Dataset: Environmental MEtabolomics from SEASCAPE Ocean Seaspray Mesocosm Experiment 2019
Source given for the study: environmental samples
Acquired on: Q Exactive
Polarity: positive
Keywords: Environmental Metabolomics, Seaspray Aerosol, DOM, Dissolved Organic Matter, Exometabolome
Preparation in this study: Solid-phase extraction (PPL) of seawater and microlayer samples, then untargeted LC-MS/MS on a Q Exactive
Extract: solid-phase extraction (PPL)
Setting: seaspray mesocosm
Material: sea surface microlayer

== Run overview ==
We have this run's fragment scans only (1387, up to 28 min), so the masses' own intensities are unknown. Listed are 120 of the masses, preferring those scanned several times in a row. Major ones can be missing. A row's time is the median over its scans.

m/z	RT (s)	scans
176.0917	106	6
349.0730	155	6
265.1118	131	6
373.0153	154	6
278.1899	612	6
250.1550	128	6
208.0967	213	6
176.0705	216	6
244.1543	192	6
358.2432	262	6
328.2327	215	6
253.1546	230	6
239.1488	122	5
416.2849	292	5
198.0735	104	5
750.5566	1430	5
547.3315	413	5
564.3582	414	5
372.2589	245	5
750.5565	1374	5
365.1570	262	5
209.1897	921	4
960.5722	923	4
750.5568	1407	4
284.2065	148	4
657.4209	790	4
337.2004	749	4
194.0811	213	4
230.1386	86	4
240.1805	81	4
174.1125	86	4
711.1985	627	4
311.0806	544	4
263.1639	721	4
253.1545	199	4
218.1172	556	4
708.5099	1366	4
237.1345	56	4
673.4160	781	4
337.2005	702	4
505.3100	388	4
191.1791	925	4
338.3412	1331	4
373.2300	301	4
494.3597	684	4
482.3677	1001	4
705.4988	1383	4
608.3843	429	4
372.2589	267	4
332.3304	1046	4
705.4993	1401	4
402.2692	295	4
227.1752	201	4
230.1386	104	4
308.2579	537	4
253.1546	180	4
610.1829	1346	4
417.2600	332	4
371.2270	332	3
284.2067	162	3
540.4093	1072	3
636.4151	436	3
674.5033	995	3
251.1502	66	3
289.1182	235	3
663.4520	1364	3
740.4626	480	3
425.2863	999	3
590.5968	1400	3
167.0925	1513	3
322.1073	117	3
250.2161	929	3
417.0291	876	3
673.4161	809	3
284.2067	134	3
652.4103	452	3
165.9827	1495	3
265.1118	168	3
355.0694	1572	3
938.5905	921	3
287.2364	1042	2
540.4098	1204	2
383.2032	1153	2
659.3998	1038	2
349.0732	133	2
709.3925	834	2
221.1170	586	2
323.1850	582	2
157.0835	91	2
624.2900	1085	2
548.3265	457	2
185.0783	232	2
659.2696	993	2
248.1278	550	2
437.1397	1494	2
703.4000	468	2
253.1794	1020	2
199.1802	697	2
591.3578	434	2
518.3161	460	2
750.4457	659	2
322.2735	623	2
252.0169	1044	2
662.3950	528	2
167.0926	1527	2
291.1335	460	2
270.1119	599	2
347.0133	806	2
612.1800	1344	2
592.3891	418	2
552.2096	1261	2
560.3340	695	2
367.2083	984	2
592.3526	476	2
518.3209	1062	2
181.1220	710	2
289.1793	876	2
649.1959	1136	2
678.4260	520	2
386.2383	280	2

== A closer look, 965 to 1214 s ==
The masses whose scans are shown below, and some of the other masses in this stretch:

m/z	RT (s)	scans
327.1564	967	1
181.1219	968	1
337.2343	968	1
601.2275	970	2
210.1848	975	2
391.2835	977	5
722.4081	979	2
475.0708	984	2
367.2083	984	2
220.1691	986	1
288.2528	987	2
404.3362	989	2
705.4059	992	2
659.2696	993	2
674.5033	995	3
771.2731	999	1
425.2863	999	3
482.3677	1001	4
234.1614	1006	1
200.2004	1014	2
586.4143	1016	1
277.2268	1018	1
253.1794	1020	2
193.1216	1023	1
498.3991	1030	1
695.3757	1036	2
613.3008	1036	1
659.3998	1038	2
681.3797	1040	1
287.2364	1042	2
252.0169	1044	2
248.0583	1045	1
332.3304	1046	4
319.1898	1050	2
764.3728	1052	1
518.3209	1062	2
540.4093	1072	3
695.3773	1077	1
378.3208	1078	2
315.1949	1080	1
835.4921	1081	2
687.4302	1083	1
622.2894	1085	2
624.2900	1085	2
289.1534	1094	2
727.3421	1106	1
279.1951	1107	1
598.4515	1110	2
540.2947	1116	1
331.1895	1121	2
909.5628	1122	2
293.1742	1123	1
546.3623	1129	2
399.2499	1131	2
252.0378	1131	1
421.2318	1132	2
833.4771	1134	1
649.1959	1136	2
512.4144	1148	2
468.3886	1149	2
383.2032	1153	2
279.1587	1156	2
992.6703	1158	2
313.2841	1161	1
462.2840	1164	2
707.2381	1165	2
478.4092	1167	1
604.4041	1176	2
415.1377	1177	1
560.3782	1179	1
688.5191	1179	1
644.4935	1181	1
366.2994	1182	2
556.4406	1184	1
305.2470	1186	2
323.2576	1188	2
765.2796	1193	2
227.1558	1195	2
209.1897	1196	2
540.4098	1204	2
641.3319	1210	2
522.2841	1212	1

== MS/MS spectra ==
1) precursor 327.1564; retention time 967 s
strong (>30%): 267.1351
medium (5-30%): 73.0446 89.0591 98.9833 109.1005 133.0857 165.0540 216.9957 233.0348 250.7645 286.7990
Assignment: Best ion formula, uncertain: C18H24NaO4+. (p = 0.84).
Peak formulas, by exact mass: 109.1005 = C8H13+; 165.0540 = C9H9O3+; 267.1351 = C16H20NaO2+

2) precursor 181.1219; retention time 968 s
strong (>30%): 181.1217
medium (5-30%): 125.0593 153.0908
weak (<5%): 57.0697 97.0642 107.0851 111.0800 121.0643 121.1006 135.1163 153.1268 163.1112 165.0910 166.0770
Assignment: Ion formula C11H17O2+; adduct and structure open. (p = 1.00).
Peak formulas, by exact mass: 57.0697 = C4H9+; 97.0642 = C6H9O+; 107.0851 = C8H11+; 111.0800 = C7H11O+; 121.0643 = C8H9O+; 121.1006 = C9H13+; 125.0593 = C7H9O2+; 135.1163 = C10H15+; 153.0908 = C9H13O2+; 153.1268 = C10H17O+; 163.1112 = C11H15O+; 165.0910 = C10H13O2+; 181.1217 = C11H17O2+ precursor

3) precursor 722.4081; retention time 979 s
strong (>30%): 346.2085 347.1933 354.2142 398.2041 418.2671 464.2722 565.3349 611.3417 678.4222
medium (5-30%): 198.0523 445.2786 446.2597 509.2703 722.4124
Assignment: Ion C37H57N5NaO8+, likely [M+Na]+ of C37H57N5O8; structure open. (p = 0.93).
Peak formulas, by exact mass: 198.0523 = C10H9NNaO2+; 347.1933 = C17H28N2NaO4+; 354.2142 = C19H29N3NaO2+; 398.2041 = C20H29N3NaO4+; 418.2671 = C21H37N3NaO4+; 446.2597 = C19H36N5O7+; 464.2722 = C22H39N3NaO6+; 565.3349 = C30H46N4NaO5+; 722.4124 = C37H57N5NaO8+ precursor

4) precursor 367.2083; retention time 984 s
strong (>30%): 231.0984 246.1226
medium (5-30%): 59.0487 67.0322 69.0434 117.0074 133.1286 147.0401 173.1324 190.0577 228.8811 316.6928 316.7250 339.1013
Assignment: Small ions: 173.1324 C13H17+, 59.0487 C3H7O+.

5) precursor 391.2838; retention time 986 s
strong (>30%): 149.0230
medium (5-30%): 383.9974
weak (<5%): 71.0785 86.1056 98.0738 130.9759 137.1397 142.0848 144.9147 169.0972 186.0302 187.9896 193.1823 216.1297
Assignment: Tentatively Dioctyl Phthalate, CCCCCCCCOC(=O)c1ccccc1C(=O)OCCCCCCCC or a related isomer (C24H38O4, [M+H]+). (p = 0.60).
Ranked candidates for C24H38O4 [M+H]+: Dioctyl Phthalate, CCCCCCCCOC(=O)c1ccccc1C(=O)OCCCCCCCC 0.06; Diisooctyl phthalate, CC(C)CCCCCOC(=O)c1ccccc1C(=O)OCCCCCC(C)C 0.06; other 0.88
Peak formulas, by exact mass: 149.0230 = C8H5O3+

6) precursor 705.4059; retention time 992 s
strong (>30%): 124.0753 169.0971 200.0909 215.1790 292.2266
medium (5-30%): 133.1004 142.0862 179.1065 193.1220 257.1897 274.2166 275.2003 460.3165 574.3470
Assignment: Small ions: 169.0971 C8H13N2O2+, 142.0862 C7H12NO2+, 133.1004 C10H13+, 124.0753 C7H10NO+. Ranked ion formulas (unconfirmed): C36H57N4O10+, score 0.11.

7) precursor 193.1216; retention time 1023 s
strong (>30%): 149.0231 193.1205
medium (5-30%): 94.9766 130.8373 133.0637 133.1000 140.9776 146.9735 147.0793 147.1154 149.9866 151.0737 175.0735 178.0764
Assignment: Ion formula C12H17O2+; adduct and structure open. This scan alone may not settle the call.

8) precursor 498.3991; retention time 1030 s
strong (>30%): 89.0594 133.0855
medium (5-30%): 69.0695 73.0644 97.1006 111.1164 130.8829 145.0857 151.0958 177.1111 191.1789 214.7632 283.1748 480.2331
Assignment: Ion C25H56NO8+, likely [M+NH4]+ of C25H52O8; structure open. (p = 0.93).
Peak formulas, by exact mass: 69.0695 = C5H9+; 73.0644 = C4H9O+; 89.0594 = C4H9O2+; 97.1006 = C7H13+; 111.1164 = C8H15+; 133.0855 = C6H13O3+; 145.0857 = C7H13O3+; 151.0958 = C6H15O4+; 177.1111 = C8H17O4+; 191.1789 = C14H23+; 283.1748 = C12H27O7+

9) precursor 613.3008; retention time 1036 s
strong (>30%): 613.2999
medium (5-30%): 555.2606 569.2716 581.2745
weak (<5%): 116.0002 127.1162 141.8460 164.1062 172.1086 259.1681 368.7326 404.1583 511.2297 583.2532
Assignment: Mass differences fit CH4O to 581.2745. Small ions: 164.1062 C10H14NO+.

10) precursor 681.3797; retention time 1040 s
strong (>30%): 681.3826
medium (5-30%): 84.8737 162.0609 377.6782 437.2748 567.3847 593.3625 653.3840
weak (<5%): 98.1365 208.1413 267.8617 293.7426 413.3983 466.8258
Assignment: Mass differences fit CO to 653.3840. Ranked ion formulas (unconfirmed): C31H57N2O14+, score 0.11.

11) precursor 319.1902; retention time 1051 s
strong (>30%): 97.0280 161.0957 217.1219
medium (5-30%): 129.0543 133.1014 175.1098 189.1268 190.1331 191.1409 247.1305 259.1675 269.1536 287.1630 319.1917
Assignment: Ion formula C19H27O4+; adduct and structure open. (p = 1.00).
Peak formulas, by exact mass: 97.0280 = C5H5O2+; 129.0543 = C6H9O3+; 133.1014 = C10H13+; 161.0957 = C11H13O+; 189.1268 = C13H17O+; 217.1219 = C14H17O2+; 269.1536 = C18H21O2+; 287.1630 = C18H23O3+; 319.1917 = C19H27O4+ precursor

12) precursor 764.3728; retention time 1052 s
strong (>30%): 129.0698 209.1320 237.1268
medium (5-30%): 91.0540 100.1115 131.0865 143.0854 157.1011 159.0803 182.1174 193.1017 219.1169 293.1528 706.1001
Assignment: Small ions: 157.1011 C12H13+, 143.0854 C11H11+, 129.0698 C10H9+, 100.1115 C6H14N+, 91.0540 C7H7+.

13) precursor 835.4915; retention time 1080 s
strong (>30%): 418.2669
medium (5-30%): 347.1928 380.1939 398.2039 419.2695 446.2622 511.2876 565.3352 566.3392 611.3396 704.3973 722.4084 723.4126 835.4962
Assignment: Ion C43H68N6NaO9+, likely [M+Na]+ of C43H68N6O9; structure open. (p = 0.93). Class: Peptidomimetics.
Peak formulas, by exact mass: 347.1928 = C17H28N2NaO4+; 380.1939 = C20H27N3NaO3+; 398.2039 = C20H29N3NaO4+; 418.2669 = C21H37N3NaO4+; 446.2622 = C22H37N3NaO5+; 704.3973 = C37H55N5NaO7+; 835.4962 = C43H68N6NaO9+ precursor

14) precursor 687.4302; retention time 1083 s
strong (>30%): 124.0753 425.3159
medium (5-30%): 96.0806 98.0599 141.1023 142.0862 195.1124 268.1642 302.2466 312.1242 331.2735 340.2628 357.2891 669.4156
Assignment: Small ions: 142.0862 C7H12NO2+, 141.1023 C7H13N2O+, 124.0753 C7H10NO+, 98.0599 C5H8NO+, 96.0806 C6H10N+.

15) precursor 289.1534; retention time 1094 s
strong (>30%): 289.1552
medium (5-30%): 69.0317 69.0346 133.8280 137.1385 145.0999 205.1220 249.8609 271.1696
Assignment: Ion formula C12H27NaO4P+; adduct and structure open. This ion alone may not settle the call.

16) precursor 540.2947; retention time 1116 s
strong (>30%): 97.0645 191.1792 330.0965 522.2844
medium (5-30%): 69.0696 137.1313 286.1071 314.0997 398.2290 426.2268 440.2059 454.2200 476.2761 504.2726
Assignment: Best ion formula, uncertain: C31H42NO7+. (p = 0.89).
Peak formulas, by exact mass: 69.0696 = C5H9+; 97.0645 = C6H9O+; 137.1313 = C10H17+; 191.1792 = C14H23+; 286.1071 = C16H16NO4+; 330.0965 = C17H16NO6+; 398.2290 = C21H34O7+•; 426.2268 = C25H32NO5+; 440.2059 = C25H30NO6+; 454.2200 = C26H32NO6+; 476.2761 = C27H40O7+•; 504.2726 = C31H38NO5+; 522.2844 = C31H40NO6+

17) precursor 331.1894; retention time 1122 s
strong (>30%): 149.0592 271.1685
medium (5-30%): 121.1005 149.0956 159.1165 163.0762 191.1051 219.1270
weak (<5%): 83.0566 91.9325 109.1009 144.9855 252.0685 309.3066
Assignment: Ion C20H27O4+, likely [M+H]+ of C20H26O4; structure open. This scan alone may not settle the call. (p = 0.83).
Ranked candidates for C20H26O4 [M+H]+: COC(=O)C1(C)CCCC2(C)c3cc(OC)c(C=O)cc3CCC12 0.15; other 0.85
Peak formulas, by exact mass: 109.1009 = C8H13+; 121.1005 = C9H13+; 149.0592 = C9H9O2+; 149.0956 = C10H13O+; 159.1165 = C12H15+; 271.1685 = C18H23O2+

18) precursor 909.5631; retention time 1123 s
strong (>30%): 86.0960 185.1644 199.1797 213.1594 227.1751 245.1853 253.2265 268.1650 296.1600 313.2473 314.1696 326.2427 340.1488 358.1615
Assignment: Small ions: 86.0960 C5H12N+. Possible markers: 86.0960 (leucine or isoleucine immonium).

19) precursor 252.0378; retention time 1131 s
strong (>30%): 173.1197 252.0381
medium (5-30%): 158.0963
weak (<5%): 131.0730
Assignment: Ion C12H15BrN+, likely [M+H]+ of C12H14BrN; structure open. (p = 0.96).
Ranked candidates for C12H14BrN [M+H]+: 6-bromo-2,2,4-trimethyl-1H-quinoline, CC1=CC(C)(C)Nc2ccc(Br)cc21 0.28; 7-bromo-2,2,4-trimethyl-1H-quinoline, CC1=CC(C)(C)Nc2cc(Br)ccc21 0.10; 8-bromo-2,2,4-trimethyl-1H-quinoline, CC1=CC(C)(C)Nc2c(Br)cccc21 0.06; other 0.56
Peak formulas, by exact mass: 158.0963 = C11H12N+; 173.1197 = C12H15N+•; 252.0381 = C12H15BrN+ precursor

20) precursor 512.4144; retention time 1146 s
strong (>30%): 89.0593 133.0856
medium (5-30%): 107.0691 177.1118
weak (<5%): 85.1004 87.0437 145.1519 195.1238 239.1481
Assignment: Tentatively Dodecylheptaglycol, CCCCCCCCCCCCOCCOCCOCCOCCOCCOCCOCCO or a related isomer (C26H54O8, [M+NH4]+). (p = 0.67). Class: Organooxygen compounds.
Peak formulas, by exact mass: 89.0593 = C4H9O2+; 107.0691 = C4H11O3+; 133.0856 = C6H13O3+; 177.1118 = C8H17O4+

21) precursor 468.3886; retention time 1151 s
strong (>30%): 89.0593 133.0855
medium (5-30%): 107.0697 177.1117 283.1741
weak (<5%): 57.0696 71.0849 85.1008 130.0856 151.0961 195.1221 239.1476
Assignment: Ion C24H54NO7+, likely [M+NH4]+ of C24H50O7; structure open. (p = 0.83). Class: Organooxygen compounds.
Ranked candidates for C24H50O7 [M+NH4]+: Hexaethylene glycol monododecyl ether, CCCCCCCCCCCCOCCOCCOCCOCCOCCOCCO 0.38; CCCCCCCCCCC(C)OCCOCCOCCOCCOCCOCCO (in silico) 0.05; other 0.57
Peak formulas, by exact mass: 71.0849 = C5H11+; 107.0697 = C4H11O3+; 239.1476 = C10H23O6+; 283.1741 = C12H27O7+

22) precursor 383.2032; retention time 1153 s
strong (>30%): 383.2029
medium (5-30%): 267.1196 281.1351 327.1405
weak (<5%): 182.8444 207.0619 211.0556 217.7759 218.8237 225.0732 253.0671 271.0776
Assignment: [M+Na]+ of C18H32O7, probably Tributyl citrate, CCCCOC(=O)CC(O)(CC(=O)OCCCC)C(=O)OCCCC. (p = 0.88). Class: Carboxylic acids and derivatives.
Ranked candidates for C18H32O7 [M+Na]+: Tributyl citrate, CCCCOC(=O)CC(O)(CC(=O)OCCCC)C(=O)OCCCC 0.88; tris(2-methylpropyl) 2-hydroxypropane-1,2,3-tricarboxylate, CC(C)COC(=O)CC(O)(CC(=O)OCC(C)C)C(=O)OCC(C)C 0.06; other 0.06
Peak formulas, by exact mass: 207.0619 = C9H12NaO4+; 225.0732 = C9H14NaO5+; 253.0671 = C10H14NaO6+; 267.1196 = C12H20NaO5+; 271.0776 = C10H16NaO7+; 281.1351 = C13H22NaO5+; 327.1405 = C14H24NaO7+; 383.2029 = C18H32NaO7+ precursor

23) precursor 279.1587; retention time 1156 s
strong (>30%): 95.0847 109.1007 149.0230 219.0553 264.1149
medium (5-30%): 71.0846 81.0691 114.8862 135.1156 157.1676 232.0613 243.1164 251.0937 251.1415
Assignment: Ion C16H23O4+, likely [M+H]+ of C16H22O4; structure open. (p = 0.83). Class: Benzene and substituted derivatives.
Ranked candidates for C16H22O4 [M+H]+: Octyl hydrogen phthalate, CCCCCCCCOC(=O)c1ccccc1C(=O)O 0.11; 2-Methyl butyl propyl phthalate, CCCOC(=O)c1ccccc1C(=O)OCC(C)CC 0.05; MEHP, CCCCC(CC)COC(=O)c1ccccc1C(=O)O 0.04; 2-(5-methylheptoxycarbonyl)benzoic acid, CCC(C)CCCCOC(=O)c1ccccc1C(=O)O 0.04; Diisobutyl phthalate, CC(C)COC(=O)c1ccccc1C(=O)OCC(C)C 0.03; other 0.73
Peak formulas, by exact mass: 71.0846 = C5H11+; 81.0691 = C6H9+; 95.0847 = C7H11+; 109.1007 = C8H13+; 135.1156 = C10H15+; 149.0230 = C8H5O3+

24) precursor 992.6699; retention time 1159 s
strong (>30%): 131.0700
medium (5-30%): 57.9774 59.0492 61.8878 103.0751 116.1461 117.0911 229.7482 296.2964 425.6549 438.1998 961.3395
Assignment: Small ions: 131.0700 C6H11O3+, 117.0911 C6H13O2+, 103.0751 C5H11O2+, 59.0492 C3H7O+.

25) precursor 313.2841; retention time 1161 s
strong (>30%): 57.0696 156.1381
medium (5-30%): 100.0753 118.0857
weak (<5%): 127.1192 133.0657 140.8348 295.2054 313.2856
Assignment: Ion C18H37N2O2+, likely [M+H]+ of C18H36N2O2; structure open. (p = 0.97).
Ranked candidates for C18H36N2O2 [M+H]+: N,N,N',N'-tetrabutyloxamide, CCCCN(CCCC)C(=O)C(=O)N(CCCC)CCCC 0.10; N,N,N',N'-tetrakis(2-methylpropyl)oxamide, CC(C)CN(CC(C)C)C(=O)C(=O)N(CC(C)C)CC(C)C 0.07; other 0.83
Peak formulas, by exact mass: 57.0696 = C4H9+; 100.0753 = C5H10NO+; 118.0857 = C5H12NO2+; 156.1381 = C9H18NO+; 313.2856 = C18H37N2O2+ precursor

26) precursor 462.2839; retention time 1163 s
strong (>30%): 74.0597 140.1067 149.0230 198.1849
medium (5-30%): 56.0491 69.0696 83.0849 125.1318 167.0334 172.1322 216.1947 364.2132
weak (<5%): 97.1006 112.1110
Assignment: Best ion formula, uncertain: C26H40NO6+. (p = 0.58).
Peak formulas, by exact mass: 56.0491 = C3H6N+; 69.0696 = C5H9+; 74.0597 = C3H8NO+; 83.0849 = C6H11+; 97.1006 = C7H13+; 112.1110 = C7H14N+; 125.1318 = C9H17+; 140.1067 = C8H14NO+; 149.0230 = C8H5O3+; 167.0334 = C8H7O4+; 172.1322 = C9H18NO2+; 198.1849 = C12H24NO+; 216.1947 = C12H26NO2+

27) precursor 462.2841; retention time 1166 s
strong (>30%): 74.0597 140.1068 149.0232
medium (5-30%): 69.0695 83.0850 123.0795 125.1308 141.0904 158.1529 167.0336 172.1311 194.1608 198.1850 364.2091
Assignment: Best ion formula, uncertain: C26H40NO6+. (p = 0.58).
Peak formulas, by exact mass: 69.0695 = C5H9+; 74.0597 = C3H8NO+; 83.0850 = C6H11+; 123.0795 = C8H11O+; 140.1068 = C8H14NO+; 141.0904 = C8H13O2+; 149.0232 = C8H5O3+; 158.1529 = C9H20NO+; 167.0336 = C8H7O4+; 198.1850 = C12H24NO+

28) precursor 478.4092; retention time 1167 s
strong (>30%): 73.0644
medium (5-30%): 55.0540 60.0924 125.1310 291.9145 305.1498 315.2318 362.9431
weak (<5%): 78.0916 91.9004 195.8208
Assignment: Small ions: 73.0644 C4H9O+, 55.0540 C4H7+. Ranked ion formulas (unconfirmed): C26H56NO6+, score 0.35.

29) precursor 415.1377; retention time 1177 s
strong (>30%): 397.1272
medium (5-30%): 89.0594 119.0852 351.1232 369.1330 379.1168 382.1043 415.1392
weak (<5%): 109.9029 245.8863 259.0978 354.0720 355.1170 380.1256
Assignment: Ion C22H23O8+, likely [M+H]+ of C22H22O8; structure open. (p = 0.96).
Peak formulas, by exact mass: 89.0594 = C4H9O2+; 119.0852 = C9H11+; 355.1170 = C20H19O6+; 369.1330 = C21H21O6+; 379.1168 = C22H19O6+; 382.1043 = C21H18O7+•; 397.1272 = C22H21O7+; 415.1392 = C22H23O8+ precursor

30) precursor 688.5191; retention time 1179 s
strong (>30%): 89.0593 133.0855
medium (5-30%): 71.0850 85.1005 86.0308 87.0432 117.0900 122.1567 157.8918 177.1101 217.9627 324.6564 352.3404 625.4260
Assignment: Ion C34H74NO12+, likely [M+NH4]+ of C34H70O12; structure open. (p = 0.79). Class: Organooxygen compounds.
Ranked candidates for C34H70O12 [M+NH4]+: CCCCCCCCCCCCOCCOCCOCCOCCOCCOCCOCCOCCOCCOCCOCCO 0.14; other 0.86
Peak formulas, by exact mass: 71.0850 = C5H11+; 85.1005 = C6H13+; 87.0432 = C4H7O2+; 89.0593 = C4H9O2+; 117.0900 = C6H13O2+; 133.0855 = C6H13O3+

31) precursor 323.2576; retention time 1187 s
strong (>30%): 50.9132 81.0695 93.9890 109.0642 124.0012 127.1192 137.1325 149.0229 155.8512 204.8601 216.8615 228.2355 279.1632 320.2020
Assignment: Best ion formula, uncertain: C20H35O3+.

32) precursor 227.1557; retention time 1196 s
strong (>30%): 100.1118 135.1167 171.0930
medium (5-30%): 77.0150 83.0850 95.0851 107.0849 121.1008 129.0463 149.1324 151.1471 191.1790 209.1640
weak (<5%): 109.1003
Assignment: Best ion formula, uncertain: C14H24Cl+. (p = 0.66).
Peak formulas, by exact mass: 77.0150 = C3H6Cl+; 83.0850 = C6H11+; 95.0851 = C7H11+; 107.0849 = C8H11+; 109.1003 = C8H13+; 121.1008 = C9H13+; 129.0463 = C7H10Cl+; 135.1167 = C10H15+; 149.1324 = C11H17+; 151.1471 = C11H19+; 171.0930 = C10H16Cl+; 191.1790 = C14H23+

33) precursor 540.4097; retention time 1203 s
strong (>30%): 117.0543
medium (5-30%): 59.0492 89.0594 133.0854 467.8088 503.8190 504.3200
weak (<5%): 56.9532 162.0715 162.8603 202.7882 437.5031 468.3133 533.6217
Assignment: Small ions: 133.0854 C6H13O3+, 117.0543 C5H9O3+, 89.0594 C4H9O2+, 59.0492 C3H7O+. Possible markers: 133.0854 (polyethylene glycol unit), 89.0594 (polyethylene glycol unit). Ranked ion formulas (unconfirmed): C27H58NO9+, score 0.44.

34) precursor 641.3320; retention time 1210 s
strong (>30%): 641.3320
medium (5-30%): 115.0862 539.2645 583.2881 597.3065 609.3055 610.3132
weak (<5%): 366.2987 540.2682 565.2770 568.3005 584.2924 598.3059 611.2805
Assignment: Mass differences fit CH4O to 609.3055. Small ions: 115.0862 C5H11N2O+.

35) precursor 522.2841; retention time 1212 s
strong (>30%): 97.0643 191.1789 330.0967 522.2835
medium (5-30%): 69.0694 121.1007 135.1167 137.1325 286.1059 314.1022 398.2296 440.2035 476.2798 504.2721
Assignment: Ion formula C31H40NO6+; adduct and structure open. (p = 0.90).
Peak formulas, by exact mass: 69.0694 = C5H9+; 97.0643 = C6H9O+; 121.1007 = C9H13+; 135.1167 = C10H15+; 137.1325 = C10H17+; 191.1789 = C14H23+; 286.1059 = C16H16NO4+; 314.1022 = C17H16NO5+; 330.0967 = C17H16NO6+; 504.2721 = C31H38NO5+; 522.2835 = C31H40NO6+ precursor

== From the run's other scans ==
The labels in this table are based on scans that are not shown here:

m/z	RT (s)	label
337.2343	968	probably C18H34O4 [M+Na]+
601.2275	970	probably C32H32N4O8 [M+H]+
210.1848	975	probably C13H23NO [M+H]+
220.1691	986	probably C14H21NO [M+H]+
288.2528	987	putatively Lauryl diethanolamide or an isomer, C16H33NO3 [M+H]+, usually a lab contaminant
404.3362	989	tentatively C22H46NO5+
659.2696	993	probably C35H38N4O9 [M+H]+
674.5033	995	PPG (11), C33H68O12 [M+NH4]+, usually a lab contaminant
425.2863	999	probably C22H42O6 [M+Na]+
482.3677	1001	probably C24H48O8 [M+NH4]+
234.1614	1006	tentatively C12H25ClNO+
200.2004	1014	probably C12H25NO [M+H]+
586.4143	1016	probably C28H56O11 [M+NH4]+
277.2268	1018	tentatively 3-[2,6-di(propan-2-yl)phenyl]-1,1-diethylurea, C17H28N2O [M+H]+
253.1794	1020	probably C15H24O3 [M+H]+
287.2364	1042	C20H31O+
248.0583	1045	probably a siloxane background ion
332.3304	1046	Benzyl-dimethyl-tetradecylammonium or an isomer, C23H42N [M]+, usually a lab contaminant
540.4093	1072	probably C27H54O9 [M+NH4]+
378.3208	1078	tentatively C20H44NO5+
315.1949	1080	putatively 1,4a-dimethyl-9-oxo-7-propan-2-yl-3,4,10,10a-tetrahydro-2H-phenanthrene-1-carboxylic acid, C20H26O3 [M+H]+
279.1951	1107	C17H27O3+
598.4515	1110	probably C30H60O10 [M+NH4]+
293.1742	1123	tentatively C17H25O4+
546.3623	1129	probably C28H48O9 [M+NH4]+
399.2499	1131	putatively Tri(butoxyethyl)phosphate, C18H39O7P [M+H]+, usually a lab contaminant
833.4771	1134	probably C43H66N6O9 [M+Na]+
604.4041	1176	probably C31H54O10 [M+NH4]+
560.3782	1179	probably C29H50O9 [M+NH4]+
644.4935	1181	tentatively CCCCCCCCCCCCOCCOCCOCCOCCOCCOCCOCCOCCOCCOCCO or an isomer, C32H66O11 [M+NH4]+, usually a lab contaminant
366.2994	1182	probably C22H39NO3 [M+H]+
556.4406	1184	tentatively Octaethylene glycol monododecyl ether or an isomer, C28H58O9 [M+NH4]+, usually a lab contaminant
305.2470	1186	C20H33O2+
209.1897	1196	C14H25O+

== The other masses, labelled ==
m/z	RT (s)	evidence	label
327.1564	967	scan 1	tentatively C18H24NaO4+
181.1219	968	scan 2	C11H17O2+
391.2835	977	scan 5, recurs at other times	tentatively Dioctyl Phthalate or an isomer, C24H38O4 [M+H]+, usually a lab contaminant (perhaps background, or a peak's tail)
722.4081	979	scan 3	probably C37H57N5O8 [M+Na]+
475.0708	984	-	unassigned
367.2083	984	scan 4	unassigned
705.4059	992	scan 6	unassigned
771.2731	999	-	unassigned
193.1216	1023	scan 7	probably C12H17O2+
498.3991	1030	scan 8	probably C25H52O8 [M+NH4]+
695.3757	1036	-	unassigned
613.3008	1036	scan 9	unassigned
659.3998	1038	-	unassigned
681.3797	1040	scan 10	unassigned
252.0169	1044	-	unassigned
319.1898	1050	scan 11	C19H27O4+
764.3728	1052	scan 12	unassigned
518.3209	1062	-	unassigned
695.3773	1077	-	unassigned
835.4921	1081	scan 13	probably C43H68N6O9 [M+Na]+
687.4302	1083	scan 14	unassigned
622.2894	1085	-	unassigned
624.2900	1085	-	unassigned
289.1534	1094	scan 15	probably C12H27NaO4P+
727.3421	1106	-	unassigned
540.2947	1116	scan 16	tentatively C31H42NO7+
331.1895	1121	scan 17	probably C20H26O4 [M+H]+
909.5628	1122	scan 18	unassigned
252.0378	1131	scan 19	probably C12H14BrN [M+H]+
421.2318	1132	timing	probably [M+Na]+ of the molecule that gives 399.2499 (putatively Tri(butoxyethyl)phosphate), usually a lab contaminant
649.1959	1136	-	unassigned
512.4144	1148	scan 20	tentatively Dodecylheptaglycol or an isomer, C26H54O8 [M+NH4]+, usually a lab contaminant
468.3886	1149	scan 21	probably C24H50O7 [M+NH4]+, in a PEG-type series, so probably a contaminant
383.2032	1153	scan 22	likely Tributyl citrate, C18H32O7 [M+Na]+, usually a lab contaminant
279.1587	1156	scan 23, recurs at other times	probably C16H22O4 [M+H]+ (perhaps background, or a peak's tail)
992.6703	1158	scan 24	unassigned
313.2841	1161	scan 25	probably C18H36N2O2 [M+H]+
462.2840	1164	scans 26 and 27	tentatively C26H40NO6+
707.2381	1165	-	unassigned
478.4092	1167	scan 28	unassigned
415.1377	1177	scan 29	probably C22H22O8 [M+H]+
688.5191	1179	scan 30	probably C34H70O12 [M+NH4]+, in a PEG-type series, so probably a contaminant
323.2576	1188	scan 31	tentatively C20H35O3+
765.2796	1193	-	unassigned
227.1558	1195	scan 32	tentatively C14H24Cl+
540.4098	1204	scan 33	unassigned
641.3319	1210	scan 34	unassigned
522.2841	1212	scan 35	C31H40NO6+

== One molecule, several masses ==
- At 1131 s, 2 masses probably come from one molecule, putatively Tri(butoxyethyl)phosphate (C18H39O7P), usually a lab contaminant: 399.2499 [M+H]+ and 421.2318 [M+Na]+.